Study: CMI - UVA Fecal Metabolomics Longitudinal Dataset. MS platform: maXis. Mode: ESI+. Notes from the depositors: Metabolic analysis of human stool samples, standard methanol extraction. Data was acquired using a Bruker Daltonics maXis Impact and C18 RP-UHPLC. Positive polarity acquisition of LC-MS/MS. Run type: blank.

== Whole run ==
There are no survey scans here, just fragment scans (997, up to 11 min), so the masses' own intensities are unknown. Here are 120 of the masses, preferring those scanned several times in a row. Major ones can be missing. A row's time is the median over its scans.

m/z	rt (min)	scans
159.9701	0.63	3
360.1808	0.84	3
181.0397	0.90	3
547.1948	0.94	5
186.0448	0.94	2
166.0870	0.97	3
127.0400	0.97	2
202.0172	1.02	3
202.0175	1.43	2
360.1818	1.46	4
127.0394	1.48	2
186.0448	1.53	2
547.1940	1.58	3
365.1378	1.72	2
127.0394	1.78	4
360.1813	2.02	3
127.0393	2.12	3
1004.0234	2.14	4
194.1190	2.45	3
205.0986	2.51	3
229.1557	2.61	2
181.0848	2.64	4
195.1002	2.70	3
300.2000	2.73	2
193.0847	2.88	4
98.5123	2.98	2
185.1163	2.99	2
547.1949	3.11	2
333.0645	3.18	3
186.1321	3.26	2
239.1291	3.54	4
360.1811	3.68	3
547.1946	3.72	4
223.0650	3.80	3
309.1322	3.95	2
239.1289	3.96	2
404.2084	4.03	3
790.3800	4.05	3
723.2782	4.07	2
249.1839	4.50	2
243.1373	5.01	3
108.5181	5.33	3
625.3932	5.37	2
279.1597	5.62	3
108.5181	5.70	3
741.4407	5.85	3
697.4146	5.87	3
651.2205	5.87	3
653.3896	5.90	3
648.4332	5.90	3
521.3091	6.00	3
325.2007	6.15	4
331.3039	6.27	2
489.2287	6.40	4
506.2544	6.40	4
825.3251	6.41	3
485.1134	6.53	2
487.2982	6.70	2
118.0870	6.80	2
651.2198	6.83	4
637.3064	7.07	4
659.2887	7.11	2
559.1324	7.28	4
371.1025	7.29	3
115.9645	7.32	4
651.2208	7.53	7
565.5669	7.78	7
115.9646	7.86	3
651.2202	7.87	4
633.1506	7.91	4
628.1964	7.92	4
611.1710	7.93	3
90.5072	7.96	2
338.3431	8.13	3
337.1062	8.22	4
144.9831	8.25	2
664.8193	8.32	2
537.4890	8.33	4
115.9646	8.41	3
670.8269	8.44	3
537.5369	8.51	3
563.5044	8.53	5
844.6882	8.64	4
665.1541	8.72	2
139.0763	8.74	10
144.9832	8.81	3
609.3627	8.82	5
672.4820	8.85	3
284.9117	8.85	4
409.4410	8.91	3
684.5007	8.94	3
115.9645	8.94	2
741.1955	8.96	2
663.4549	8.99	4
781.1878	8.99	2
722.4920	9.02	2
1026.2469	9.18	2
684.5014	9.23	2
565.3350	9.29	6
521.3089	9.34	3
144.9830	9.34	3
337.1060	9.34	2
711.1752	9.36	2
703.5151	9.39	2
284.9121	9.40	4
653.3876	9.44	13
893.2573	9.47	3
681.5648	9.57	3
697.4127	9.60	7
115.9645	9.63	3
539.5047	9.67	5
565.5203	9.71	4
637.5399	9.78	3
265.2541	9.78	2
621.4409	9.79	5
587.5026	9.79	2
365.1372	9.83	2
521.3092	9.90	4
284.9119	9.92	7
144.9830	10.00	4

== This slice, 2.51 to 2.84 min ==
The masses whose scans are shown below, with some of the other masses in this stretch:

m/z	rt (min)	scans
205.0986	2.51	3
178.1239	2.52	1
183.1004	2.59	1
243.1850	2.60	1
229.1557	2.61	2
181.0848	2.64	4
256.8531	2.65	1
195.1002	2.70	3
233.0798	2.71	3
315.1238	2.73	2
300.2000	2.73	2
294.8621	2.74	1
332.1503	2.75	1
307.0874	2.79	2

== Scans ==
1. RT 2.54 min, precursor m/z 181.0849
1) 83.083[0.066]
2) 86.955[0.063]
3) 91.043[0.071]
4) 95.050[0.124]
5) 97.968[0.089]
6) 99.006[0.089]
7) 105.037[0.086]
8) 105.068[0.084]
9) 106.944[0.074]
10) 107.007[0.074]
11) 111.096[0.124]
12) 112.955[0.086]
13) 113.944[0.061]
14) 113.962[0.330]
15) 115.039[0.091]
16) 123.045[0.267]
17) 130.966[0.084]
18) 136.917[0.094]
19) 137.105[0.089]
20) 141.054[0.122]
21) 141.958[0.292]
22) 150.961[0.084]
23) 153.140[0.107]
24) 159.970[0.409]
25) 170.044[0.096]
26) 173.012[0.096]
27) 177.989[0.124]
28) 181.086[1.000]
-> Ion formula probably C10H13O3+. This ion alone may not settle the call.

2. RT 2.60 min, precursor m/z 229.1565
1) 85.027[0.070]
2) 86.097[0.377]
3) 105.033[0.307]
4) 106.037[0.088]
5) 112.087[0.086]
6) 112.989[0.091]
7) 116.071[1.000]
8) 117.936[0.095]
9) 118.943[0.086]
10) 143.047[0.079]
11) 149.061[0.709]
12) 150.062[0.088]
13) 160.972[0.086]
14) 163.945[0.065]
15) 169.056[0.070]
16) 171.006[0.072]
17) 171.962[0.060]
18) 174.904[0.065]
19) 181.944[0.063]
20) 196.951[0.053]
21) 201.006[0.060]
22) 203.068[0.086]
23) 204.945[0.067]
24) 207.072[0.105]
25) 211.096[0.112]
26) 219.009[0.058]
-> Likely formula C11H20N2O3 ([M+H]+, ion C11H21N2O3+). Likely class: Carboxylic acids and derivatives. This scan alone may not settle the call.
Peak assignments: m/z 85.027 C4H5O2+ | m/z 86.097 C5H12N+ | m/z 105.033 C7H5O+ | m/z 116.071 C5H10NO2+

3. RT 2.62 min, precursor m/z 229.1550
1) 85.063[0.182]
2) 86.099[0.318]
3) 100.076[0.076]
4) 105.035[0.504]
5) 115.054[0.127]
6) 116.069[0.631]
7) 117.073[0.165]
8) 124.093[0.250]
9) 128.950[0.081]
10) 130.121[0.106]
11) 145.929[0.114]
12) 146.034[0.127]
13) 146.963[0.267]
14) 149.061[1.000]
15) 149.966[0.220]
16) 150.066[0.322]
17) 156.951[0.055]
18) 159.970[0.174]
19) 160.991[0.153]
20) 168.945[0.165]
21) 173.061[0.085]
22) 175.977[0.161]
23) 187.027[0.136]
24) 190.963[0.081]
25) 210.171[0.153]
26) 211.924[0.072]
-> Composition C11H21N2O3+; not identified further. This scan alone may not settle the call. Much of the strong signal is not assigned to this ion.

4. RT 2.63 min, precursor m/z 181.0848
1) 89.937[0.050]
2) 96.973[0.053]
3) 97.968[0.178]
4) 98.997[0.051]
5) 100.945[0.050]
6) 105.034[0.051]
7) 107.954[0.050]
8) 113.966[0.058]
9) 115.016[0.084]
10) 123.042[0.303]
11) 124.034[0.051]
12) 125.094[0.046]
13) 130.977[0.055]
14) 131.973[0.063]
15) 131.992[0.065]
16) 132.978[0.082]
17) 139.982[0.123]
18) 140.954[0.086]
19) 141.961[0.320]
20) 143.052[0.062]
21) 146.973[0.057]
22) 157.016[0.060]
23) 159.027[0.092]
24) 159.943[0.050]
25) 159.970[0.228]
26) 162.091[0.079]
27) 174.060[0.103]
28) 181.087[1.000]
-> Ion formula probably C10H13O3+. This scan alone may not settle the call. Much of the strong signal is not assigned to this ion.

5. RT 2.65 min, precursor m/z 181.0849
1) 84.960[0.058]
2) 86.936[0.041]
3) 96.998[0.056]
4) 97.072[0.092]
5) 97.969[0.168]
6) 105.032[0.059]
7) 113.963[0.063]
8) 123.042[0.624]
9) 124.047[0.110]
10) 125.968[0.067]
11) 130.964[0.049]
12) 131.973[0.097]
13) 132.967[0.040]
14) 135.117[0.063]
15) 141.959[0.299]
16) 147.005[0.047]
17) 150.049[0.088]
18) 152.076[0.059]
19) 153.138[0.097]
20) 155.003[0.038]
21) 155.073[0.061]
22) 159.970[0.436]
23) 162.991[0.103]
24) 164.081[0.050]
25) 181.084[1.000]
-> No confident formula. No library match.

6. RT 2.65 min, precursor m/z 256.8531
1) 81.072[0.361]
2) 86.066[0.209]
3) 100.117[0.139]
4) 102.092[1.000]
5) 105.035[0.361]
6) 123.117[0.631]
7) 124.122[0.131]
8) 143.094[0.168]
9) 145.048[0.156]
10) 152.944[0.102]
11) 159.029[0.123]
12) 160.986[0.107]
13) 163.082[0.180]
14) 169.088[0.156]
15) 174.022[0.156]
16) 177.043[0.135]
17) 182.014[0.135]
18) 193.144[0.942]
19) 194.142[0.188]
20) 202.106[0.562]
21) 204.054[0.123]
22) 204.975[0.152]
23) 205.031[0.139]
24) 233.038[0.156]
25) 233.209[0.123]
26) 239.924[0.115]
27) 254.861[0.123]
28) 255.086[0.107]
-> Ion formula probably C7HBrCl2Na+. Much of the strong signal is not assigned to this ion.

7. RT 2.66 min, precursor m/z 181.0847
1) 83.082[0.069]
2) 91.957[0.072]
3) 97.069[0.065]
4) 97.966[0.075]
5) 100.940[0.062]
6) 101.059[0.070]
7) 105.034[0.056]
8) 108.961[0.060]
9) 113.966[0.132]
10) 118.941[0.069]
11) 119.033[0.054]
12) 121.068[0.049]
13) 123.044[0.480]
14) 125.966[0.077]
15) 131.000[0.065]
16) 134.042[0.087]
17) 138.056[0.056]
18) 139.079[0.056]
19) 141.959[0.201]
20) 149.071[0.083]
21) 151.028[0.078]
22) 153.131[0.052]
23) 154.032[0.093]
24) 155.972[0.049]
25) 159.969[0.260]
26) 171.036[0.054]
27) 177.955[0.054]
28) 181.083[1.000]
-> Fragments with one fitting formula: 138.056 C7H8NO2+, 123.044 C7H7O2+. No confident formula. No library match.

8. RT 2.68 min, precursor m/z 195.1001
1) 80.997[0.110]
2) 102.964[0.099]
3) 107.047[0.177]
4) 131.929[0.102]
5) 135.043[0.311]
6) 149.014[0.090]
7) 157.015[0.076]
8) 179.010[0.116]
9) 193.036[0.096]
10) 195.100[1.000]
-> Ion formula probably C9H16NaO3+.

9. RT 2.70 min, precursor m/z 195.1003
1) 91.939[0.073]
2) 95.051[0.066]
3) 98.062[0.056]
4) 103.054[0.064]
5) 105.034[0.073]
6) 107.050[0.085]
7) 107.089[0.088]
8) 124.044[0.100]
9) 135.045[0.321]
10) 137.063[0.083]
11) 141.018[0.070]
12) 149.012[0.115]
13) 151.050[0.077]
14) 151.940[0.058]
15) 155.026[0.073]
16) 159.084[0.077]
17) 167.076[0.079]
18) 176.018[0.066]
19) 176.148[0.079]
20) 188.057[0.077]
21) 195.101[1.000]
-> Fragments with one fitting formula: 103.054 C8H7+. No confident formula. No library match.

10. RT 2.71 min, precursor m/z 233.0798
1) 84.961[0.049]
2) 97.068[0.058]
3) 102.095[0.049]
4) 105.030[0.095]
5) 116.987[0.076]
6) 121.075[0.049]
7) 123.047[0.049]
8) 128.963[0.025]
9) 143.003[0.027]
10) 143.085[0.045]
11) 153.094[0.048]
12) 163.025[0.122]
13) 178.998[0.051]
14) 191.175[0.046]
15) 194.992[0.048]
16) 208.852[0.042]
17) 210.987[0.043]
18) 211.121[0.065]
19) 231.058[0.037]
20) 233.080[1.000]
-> Ion formula probably C11H14NaO4+. This ion alone may not settle the call.

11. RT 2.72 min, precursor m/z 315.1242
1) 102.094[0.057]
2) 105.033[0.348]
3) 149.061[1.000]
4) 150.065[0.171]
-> Tentatively Diethylene glycol dibenzoate, O=C(OCCOCCOC(=O)c1ccccc1)c1ccccc1 or a related isomer (C18H18O5, [M+H]+). This scan alone may not settle the call.
Chance of each structure for C18H18O5 [M+H]+: Diethylene glycol dibenzoate, O=C(OCCOCCOC(=O)c1ccccc1)c1ccccc1 0.35 | not listed 0.65
Peak assignments: m/z 105.033 C7H5O+ | m/z 149.061 C9H9O2+

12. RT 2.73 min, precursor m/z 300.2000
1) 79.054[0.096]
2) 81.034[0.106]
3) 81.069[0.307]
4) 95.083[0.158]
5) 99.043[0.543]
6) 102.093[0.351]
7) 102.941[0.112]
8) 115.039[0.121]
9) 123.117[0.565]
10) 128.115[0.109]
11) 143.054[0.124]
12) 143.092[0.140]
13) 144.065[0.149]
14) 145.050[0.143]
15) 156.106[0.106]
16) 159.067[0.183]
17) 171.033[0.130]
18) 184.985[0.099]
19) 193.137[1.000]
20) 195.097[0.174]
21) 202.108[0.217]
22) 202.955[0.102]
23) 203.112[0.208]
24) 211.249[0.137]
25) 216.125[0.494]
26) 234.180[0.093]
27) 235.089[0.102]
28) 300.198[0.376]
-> Fragments with one fitting formula: 123.117 C9H15+, 81.069 C6H9+, 81.034 C5H5O+, 79.054 C6H7+. No confident formula. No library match.

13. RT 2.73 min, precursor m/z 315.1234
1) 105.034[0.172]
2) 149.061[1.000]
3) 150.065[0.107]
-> Composition C18H19O5+; not identified further. This scan alone may not settle the call.

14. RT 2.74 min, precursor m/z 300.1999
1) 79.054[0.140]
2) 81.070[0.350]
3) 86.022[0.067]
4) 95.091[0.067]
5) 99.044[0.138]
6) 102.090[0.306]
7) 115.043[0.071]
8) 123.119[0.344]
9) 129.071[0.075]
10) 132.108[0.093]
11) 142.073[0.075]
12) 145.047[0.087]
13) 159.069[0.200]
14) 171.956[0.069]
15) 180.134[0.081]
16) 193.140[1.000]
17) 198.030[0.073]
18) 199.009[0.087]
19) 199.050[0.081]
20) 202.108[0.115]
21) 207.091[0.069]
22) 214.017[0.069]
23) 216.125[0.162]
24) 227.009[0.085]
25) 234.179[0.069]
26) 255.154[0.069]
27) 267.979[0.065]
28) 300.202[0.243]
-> Fragments with one fitting formula: 81.070 C6H9+, 79.054 C6H7+. No confident formula. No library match.

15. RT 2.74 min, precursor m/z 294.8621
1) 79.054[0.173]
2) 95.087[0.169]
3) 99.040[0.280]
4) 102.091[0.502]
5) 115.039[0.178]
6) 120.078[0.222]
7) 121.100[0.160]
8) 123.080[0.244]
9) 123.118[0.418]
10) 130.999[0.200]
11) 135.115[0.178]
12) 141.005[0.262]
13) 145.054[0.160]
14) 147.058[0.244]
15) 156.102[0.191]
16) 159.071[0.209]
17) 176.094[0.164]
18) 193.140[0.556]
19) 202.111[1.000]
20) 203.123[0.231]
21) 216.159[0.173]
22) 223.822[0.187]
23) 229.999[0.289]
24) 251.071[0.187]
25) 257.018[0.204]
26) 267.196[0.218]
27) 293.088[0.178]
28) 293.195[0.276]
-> Fragments with one fitting formula: 79.054 C6H7+. No confident formula. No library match.

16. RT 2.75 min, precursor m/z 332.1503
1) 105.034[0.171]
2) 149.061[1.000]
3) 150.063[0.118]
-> Composition C18H22NO5+; not identified further. This scan alone may not settle the call. Much of the strong signal is not assigned to this ion.

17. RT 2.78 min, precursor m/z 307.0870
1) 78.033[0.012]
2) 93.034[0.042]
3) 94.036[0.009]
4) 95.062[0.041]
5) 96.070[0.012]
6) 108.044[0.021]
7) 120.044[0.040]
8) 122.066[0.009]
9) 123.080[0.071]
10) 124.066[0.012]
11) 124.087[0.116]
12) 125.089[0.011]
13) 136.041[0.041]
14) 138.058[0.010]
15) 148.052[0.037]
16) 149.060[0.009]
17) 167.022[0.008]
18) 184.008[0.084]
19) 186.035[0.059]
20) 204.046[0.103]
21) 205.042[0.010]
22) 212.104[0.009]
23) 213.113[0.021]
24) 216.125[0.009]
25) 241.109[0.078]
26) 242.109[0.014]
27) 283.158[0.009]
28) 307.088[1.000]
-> [M+H]+ of C13H14N4O3S, probably Cc1cc(C)nc(NS(=O)(=O)c2ccc(NC=O)cc2)n1. Likely class: Benzene and substituted derivatives.
Chance of each structure for C13H14N4O3S [M+H]+: Cc1cc(C)nc(NS(=O)(=O)c2ccc(NC=O)cc2)n1 0.70 | not listed 0.30
Peak assignments: m/z 78.033 C5H4N+ | m/z 93.034 C6H5O+ | m/z 108.044 C6H6NO+ | m/z 120.044 C7H6NO+ from *c1ccc(NC=O)cc1 | m/z 123.080 C8H11O+ | m/z 124.087 C6H10N3+ from *Nc1nc(C)cc(C)n1 | m/z 148.052 C9H8O2+• | m/z 149.060 C9H9O2+ | m/z 186.035 C8H10O3S+• | m/z 205.042 C10H9N2OS+ | m/z 213.113 C12H13N4+ loss of CH2O3S | m/z 241.109 C13H13N4O+ loss of H2O2S | m/z 307.088 C13H15N4O3S+ (precursor)

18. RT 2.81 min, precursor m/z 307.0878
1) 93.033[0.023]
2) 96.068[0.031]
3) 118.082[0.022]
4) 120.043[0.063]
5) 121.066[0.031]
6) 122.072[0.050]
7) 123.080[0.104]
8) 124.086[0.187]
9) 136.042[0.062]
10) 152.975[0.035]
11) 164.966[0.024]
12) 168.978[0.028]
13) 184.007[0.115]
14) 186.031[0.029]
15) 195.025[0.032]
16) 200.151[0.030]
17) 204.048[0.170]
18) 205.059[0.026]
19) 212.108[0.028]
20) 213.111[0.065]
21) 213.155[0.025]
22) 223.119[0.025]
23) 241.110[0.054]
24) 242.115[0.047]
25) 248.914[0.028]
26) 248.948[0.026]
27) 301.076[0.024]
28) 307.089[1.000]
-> No confident formula. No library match.

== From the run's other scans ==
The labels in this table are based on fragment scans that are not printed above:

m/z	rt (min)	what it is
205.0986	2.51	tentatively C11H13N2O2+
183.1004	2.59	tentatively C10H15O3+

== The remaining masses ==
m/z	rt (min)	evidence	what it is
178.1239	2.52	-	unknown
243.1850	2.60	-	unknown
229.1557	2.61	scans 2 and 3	probably C11H20N2O3 [M+H]+
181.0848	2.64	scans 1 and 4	tentatively C10H13O3+
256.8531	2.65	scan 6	tentatively C7HBrCl2Na+ (the spectrum may be mixed)
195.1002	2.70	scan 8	tentatively C9H16NaO3+
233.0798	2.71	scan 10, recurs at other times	tentatively C11H14NaO4+ (perhaps background, or a peak's tail)
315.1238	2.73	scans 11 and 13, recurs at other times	tentatively Diethylene glycol dibenzoate or an isomer, C18H18O5 [M+H]+, usually a lab contaminant (perhaps background, or a peak's tail)
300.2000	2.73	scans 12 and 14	unknown
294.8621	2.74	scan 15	unknown
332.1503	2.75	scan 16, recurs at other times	probably C18H22NO5+ (the spectrum may be mixed) (perhaps background, or a peak's tail)
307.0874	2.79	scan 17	likely Cc1cc(C)nc(NS(=O)(=O)c2ccc(NC=O)cc2)n1, C13H14N4O3S [M+H]+